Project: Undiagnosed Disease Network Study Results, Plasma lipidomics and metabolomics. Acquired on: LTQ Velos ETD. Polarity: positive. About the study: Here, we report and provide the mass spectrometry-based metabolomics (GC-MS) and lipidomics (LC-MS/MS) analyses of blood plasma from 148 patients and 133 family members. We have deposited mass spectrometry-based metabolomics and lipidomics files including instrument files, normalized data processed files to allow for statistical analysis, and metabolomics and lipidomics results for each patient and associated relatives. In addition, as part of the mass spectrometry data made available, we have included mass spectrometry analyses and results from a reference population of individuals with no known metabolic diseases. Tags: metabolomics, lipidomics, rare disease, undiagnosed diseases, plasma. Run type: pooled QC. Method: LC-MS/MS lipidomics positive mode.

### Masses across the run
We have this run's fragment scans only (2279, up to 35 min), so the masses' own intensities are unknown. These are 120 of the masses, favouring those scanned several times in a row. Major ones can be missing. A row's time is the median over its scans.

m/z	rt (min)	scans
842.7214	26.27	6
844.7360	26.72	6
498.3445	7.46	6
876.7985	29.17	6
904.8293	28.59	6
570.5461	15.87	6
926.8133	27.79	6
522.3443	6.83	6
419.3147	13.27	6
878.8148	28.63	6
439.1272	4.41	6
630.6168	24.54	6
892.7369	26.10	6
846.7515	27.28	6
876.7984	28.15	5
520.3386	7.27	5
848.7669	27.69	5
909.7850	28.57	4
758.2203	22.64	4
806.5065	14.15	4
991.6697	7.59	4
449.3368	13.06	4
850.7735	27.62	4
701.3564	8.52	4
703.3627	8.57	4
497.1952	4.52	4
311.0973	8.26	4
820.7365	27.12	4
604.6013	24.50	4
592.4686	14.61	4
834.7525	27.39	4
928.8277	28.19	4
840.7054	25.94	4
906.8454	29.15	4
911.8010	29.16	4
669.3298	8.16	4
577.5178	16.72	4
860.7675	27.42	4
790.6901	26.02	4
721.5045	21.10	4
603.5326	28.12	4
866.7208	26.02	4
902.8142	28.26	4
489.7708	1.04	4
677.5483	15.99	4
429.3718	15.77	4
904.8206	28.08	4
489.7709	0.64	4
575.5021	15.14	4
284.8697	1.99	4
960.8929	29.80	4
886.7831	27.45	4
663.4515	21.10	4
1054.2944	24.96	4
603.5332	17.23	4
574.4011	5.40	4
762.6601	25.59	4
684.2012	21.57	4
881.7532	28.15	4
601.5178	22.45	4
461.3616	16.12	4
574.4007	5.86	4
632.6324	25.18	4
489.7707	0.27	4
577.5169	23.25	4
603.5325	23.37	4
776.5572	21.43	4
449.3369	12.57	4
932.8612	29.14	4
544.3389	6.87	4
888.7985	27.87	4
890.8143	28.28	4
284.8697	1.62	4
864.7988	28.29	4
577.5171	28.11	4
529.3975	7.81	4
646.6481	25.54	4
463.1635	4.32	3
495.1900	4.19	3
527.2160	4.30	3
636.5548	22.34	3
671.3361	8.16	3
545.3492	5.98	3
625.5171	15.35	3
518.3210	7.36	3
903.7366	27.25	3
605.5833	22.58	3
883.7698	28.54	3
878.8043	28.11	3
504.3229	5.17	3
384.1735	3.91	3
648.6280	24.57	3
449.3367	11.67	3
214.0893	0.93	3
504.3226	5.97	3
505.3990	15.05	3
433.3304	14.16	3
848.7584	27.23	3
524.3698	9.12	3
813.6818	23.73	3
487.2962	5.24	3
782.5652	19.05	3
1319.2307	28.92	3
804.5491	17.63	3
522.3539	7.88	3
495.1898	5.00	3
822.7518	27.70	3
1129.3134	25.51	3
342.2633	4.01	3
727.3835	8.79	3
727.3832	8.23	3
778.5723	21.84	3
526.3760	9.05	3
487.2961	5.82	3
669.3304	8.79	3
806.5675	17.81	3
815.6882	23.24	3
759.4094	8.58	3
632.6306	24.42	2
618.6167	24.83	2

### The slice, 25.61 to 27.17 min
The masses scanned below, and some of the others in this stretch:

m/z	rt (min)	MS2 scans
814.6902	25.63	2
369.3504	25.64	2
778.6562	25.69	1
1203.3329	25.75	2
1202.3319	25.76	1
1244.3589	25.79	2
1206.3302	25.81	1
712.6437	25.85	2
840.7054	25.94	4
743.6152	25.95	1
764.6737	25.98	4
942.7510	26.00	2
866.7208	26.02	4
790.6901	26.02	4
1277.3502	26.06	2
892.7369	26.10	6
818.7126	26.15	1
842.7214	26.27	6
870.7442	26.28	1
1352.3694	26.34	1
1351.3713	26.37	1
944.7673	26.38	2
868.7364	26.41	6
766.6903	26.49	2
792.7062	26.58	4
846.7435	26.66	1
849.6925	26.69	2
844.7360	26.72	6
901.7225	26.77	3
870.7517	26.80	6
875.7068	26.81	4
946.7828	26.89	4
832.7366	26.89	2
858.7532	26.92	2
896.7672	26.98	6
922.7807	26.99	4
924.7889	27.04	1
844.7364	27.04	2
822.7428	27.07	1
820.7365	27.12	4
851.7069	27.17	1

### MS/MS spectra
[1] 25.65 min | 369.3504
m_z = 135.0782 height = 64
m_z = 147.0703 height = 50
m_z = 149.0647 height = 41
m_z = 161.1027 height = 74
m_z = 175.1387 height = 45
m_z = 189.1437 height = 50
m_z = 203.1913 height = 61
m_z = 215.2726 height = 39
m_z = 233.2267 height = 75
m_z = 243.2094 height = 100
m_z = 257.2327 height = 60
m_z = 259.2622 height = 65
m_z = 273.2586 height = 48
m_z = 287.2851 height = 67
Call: Ion formula probably C27H45+. Much of the strong signal is not assigned to this ion.

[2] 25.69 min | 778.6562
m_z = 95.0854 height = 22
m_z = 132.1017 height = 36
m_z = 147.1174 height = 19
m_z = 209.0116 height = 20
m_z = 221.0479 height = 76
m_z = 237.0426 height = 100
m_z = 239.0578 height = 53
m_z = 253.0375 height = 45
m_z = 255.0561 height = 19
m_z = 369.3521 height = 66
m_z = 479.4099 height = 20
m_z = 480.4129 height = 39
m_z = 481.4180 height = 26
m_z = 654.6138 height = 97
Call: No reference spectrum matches. No formula scored well. Low-mass fragments fit 147.1174 C11H15+, 132.1017 C6H14NO2+, 95.0854 C7H11+.

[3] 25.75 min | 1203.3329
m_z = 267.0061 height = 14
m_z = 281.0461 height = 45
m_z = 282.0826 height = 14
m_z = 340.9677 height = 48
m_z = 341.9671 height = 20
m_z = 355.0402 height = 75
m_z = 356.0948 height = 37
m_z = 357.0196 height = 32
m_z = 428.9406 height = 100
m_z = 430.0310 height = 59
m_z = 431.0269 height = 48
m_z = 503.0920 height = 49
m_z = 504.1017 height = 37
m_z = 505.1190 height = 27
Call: Likely siloxane background ion. A better scan would help confirm this. (p = 0.93)

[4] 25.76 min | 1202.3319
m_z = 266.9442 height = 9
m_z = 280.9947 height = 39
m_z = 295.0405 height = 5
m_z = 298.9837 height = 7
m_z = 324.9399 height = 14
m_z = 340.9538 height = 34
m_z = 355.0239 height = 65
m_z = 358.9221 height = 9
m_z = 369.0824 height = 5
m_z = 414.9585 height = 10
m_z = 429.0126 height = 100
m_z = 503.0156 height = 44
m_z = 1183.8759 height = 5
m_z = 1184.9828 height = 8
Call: Likely siloxane background ion. A better scan would help confirm this. (p = 0.93)

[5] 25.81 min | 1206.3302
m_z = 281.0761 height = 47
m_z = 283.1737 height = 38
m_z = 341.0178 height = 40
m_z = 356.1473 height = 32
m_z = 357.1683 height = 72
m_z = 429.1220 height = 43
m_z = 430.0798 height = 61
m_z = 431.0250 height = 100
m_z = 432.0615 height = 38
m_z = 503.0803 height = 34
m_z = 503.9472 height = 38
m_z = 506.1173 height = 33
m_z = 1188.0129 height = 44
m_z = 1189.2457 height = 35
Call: Likely siloxane background ion. A better scan would help confirm this. (p = 0.93)

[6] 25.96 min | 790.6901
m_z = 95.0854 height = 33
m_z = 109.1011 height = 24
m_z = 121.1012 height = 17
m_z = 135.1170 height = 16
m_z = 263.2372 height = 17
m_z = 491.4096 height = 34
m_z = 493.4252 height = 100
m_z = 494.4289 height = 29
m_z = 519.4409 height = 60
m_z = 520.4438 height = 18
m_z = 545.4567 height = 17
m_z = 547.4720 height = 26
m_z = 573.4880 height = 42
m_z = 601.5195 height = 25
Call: triacylglycerol; TG 46:3; C49H88O6; [M+NH4]+. Sum composition; the individual chains are not resolved.
Fragment ions:
- 95.0854: C7H11+
- 109.1011: C8H13+
- 121.1012: C9H13+
- 135.1170: C10H15+
- 263.2372: C18H31O+
- 491.4096: C31H55O4+
- 493.4252: C31H57O4+
- 519.4409: C33H59O4+
- 545.4567: C35H61O4+
- 547.4720: C35H63O4+
- 573.4880: C37H65O4+
- 601.5195: C39H69O4+

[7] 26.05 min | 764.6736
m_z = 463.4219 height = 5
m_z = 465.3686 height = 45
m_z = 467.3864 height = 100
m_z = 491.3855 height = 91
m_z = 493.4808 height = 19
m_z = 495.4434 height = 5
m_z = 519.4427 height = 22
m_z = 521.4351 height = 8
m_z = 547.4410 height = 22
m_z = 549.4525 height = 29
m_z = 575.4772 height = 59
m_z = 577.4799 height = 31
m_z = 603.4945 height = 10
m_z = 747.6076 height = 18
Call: Level 3: TG 44:2 | C47H86O6 | [M+NH4]+. Sum composition; the individual chains are not resolved.
Fragment ions:
- 549.4525: C34H61O5+
- 577.4799: C36H65O5+

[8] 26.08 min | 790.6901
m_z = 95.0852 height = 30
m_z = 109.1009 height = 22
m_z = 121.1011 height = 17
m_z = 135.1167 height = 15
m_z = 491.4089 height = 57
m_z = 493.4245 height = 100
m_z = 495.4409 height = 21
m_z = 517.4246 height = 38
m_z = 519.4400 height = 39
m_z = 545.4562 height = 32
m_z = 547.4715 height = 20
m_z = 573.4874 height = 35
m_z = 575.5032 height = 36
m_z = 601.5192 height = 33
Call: triacylglycerol; TG 46:3; C49H88O6; [M+NH4]+. Sum composition; the individual chains are not resolved.
Fragment ions:
- 95.0852: C7H11+
- 109.1009: C8H13+
- 121.1011: C9H13+
- 135.1167: C10H15+
- 491.4089: C31H55O4+
- 493.4245: C31H57O4+
- 495.4409: C31H59O4+
- 517.4246: C33H57O4+
- 519.4400: C33H59O4+
- 545.4562: C35H61O4+
- 547.4715: C35H63O4+
- 573.4874: C37H65O4+
- 575.5032: C37H67O4+
- 601.5192: C39H69O4+

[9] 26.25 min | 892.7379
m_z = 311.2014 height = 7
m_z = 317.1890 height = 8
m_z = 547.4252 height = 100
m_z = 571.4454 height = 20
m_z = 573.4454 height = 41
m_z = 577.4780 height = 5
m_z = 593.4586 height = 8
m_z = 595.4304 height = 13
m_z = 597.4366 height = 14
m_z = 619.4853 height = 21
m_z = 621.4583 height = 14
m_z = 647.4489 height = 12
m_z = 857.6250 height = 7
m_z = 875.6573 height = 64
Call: Ion formula probably C57H98NO6+.

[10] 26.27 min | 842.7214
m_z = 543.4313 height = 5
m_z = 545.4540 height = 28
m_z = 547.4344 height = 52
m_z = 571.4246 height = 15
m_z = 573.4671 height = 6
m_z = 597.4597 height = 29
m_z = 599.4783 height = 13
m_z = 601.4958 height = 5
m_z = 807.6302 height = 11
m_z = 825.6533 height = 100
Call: Ion formula C53H96NO6+; adduct and structure open. Much of the strong signal is not assigned to this ion.

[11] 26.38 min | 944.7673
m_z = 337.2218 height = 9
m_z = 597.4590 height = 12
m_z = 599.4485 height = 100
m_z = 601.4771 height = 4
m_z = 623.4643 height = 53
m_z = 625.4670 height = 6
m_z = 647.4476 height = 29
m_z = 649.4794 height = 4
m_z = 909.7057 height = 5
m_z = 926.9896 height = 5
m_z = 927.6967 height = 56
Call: Ion formula probably C61H102NO6+.

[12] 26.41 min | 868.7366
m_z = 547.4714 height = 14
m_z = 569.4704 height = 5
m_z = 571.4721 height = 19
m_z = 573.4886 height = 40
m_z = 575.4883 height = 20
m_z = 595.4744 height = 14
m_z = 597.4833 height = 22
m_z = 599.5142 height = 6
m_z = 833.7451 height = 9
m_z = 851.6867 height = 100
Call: Ion formula C55H98NO6+; adduct and structure open. A better scan would help confirm this.

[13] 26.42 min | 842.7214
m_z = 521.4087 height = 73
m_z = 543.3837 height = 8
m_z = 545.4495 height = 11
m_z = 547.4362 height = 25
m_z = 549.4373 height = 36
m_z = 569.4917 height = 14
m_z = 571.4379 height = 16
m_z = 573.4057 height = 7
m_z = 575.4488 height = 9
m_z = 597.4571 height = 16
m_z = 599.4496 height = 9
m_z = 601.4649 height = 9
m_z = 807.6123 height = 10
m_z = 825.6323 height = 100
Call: Ion formula probably C53H96NO6+.

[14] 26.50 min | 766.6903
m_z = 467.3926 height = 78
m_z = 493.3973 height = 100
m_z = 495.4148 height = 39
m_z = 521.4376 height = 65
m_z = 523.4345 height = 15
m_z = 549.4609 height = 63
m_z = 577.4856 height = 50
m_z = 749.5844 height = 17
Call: Ion formula probably C47H92NO6+. Much of the strong signal is not assigned to this ion.

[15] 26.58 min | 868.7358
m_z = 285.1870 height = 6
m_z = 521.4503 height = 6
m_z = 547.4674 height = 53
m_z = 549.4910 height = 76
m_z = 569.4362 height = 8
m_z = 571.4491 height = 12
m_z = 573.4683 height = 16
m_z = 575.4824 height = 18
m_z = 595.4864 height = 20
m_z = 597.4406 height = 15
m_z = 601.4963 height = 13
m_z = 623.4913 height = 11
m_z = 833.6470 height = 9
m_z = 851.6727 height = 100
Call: Ion formula probably C55H98NO6+.

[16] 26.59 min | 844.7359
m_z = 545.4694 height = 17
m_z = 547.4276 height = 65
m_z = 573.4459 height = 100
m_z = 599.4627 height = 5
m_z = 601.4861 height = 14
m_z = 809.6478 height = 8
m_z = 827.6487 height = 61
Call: Ion formula probably C53H98NO6+. A better scan would help confirm this.

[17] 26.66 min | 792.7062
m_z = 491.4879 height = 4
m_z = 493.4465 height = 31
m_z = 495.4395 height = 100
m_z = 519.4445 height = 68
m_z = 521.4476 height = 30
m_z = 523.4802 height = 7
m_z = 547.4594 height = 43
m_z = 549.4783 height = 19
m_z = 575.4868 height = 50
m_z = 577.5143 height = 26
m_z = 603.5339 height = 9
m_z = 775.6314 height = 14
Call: Ion formula C49H94NO6+; adduct and structure open.

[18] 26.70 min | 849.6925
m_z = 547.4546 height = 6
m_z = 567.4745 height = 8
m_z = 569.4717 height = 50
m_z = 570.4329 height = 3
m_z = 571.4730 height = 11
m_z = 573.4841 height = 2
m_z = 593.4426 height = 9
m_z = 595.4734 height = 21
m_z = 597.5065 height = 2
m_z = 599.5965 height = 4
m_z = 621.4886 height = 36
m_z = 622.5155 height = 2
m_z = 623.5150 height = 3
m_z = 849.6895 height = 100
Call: Ion formula C53H94NaO6+; adduct and structure open. This ion alone may not settle the call.

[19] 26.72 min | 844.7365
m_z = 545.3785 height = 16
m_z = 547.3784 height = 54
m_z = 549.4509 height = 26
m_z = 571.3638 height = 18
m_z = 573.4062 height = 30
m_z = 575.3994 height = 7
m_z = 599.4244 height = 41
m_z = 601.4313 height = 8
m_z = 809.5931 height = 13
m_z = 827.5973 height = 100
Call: Ion formula probably C53H98NO6+. A better scan would help confirm this. Much of the strong signal is not assigned to this ion.

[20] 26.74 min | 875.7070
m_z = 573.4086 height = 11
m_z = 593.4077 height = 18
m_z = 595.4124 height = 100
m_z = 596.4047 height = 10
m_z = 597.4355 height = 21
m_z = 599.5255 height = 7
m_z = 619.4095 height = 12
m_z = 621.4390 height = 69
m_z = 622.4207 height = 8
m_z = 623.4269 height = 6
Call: Ion formula C55H96NaO6+; adduct and structure open. A better scan would help confirm this. Much of the strong signal is not assigned to this ion.

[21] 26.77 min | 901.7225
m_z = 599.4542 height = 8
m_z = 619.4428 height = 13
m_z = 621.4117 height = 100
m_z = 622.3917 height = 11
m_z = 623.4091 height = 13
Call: Ion formula probably C57H98NaO6+.
Fragment ions:
- 621.4117: C37H58NaO6+

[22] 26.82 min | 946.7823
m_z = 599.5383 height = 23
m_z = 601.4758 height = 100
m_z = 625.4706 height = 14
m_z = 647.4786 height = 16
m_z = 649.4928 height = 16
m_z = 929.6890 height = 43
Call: Ion formula probably C61H104NO6+.

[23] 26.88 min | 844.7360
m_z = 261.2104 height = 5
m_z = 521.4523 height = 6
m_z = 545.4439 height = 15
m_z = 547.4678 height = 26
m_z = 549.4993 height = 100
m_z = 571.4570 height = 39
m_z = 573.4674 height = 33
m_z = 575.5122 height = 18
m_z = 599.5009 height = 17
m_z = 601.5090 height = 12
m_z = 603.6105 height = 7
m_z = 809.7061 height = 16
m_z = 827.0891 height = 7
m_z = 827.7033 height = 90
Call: Ion formula probably C53H98NO6+. A better scan would help confirm this.

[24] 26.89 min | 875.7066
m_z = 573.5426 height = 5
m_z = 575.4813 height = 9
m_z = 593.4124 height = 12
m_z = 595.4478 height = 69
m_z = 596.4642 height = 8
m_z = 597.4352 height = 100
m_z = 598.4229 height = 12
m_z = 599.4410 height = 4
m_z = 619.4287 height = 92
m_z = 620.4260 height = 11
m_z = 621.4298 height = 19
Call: Ion formula C55H96NaO6+; adduct and structure open. A better scan would help confirm this.

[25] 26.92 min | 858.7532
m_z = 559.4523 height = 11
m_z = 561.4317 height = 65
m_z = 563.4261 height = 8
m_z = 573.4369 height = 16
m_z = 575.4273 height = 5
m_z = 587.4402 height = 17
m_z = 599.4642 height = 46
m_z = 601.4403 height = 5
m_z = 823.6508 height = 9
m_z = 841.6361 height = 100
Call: Ion formula C54H100NO6+; adduct and structure open. A better scan would help confirm this. Much of the strong signal is not assigned to this ion.

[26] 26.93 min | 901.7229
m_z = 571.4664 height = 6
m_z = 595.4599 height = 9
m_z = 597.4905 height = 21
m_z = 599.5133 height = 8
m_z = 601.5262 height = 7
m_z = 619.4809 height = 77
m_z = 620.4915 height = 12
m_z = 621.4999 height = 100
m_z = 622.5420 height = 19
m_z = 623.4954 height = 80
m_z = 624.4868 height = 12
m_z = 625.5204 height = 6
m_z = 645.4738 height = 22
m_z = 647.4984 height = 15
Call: Ion formula C57H98NaO6+; adduct and structure open. A better scan would help confirm this.

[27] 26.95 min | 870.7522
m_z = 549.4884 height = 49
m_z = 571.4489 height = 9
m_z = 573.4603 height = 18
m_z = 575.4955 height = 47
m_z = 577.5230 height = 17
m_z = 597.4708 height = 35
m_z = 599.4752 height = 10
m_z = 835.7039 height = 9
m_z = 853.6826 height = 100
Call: Ion formula probably C55H100NO6+.

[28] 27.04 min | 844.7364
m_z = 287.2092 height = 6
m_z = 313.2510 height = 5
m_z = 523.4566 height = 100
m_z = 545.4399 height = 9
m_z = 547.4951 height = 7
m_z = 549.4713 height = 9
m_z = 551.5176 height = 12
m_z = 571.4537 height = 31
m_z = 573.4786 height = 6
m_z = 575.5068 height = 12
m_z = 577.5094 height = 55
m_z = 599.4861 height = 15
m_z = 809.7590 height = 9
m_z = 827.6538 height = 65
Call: Ion formula probably C53H98NO6+.

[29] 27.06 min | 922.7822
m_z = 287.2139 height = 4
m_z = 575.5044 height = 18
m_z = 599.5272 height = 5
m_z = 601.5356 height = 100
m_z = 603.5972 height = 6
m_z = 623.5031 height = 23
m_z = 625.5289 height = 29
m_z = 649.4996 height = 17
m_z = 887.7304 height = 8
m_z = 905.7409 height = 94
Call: Ion formula probably C59H104NO6+. (p = 0.56).
Fragment ions:
- 575.5044: C37H67O4+
- 601.5356: C43H69O+
- 623.5031: C41H67O4+

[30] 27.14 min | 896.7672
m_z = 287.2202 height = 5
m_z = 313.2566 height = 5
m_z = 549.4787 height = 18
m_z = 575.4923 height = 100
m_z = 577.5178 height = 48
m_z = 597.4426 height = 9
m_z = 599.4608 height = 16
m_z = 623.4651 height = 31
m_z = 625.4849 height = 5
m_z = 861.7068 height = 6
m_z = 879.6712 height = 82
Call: Ion formula probably C57H102NO6+. (p = 0.88). Class: Glycerolipids.
Fragment ions:
- 287.2202: C16H31O4+
- 575.4923: C36H65NO4+•
- 577.5178: C37H69O4+
- 625.4849: C40H65O5+

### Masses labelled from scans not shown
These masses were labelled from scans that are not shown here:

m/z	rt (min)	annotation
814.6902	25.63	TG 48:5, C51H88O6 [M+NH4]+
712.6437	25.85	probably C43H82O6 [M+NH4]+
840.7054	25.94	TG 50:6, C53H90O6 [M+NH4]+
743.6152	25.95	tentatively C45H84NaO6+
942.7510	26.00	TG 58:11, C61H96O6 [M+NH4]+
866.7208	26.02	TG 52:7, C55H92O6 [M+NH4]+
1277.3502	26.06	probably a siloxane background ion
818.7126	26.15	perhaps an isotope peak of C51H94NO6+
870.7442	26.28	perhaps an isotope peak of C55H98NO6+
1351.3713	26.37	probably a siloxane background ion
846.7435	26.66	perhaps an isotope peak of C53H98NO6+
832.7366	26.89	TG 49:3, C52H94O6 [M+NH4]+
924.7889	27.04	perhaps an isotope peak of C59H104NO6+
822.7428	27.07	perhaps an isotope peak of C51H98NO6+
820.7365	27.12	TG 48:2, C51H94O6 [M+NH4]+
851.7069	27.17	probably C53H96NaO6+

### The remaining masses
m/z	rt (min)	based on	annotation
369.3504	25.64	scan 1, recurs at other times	tentatively C27H45+ (the spectrum may be mixed) (perhaps background, or a peak's tail)
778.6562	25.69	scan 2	unknown
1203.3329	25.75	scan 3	probably a siloxane background ion
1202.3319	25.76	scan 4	probably a siloxane background ion
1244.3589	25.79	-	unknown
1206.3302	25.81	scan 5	probably a siloxane background ion
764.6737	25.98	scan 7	TG 44:2, C47H86O6 [M+NH4]+
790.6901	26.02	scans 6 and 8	TG 46:3, C49H88O6 [M+NH4]+
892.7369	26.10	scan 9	tentatively C57H98NO6+
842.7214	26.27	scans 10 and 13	probably C53H96NO6+ (the spectrum may be mixed)
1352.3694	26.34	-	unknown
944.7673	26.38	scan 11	tentatively C61H102NO6+
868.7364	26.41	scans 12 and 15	probably C55H98NO6+
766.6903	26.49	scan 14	tentatively C47H92NO6+ (the spectrum may be mixed)
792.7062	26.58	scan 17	probably C49H94NO6+
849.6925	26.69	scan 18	probably C53H94NaO6+
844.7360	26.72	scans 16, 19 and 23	tentatively C53H98NO6+
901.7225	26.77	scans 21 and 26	tentatively C57H98NaO6+
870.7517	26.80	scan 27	tentatively C55H100NO6+
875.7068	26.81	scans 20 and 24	probably C55H96NaO6+ (the spectrum may be mixed)
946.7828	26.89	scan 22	tentatively C61H104NO6+
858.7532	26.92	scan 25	probably C54H100NO6+ (the spectrum may be mixed)
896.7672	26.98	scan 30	tentatively C57H102NO6+
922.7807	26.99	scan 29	tentatively C59H104NO6+
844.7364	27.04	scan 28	tentatively C53H98NO6+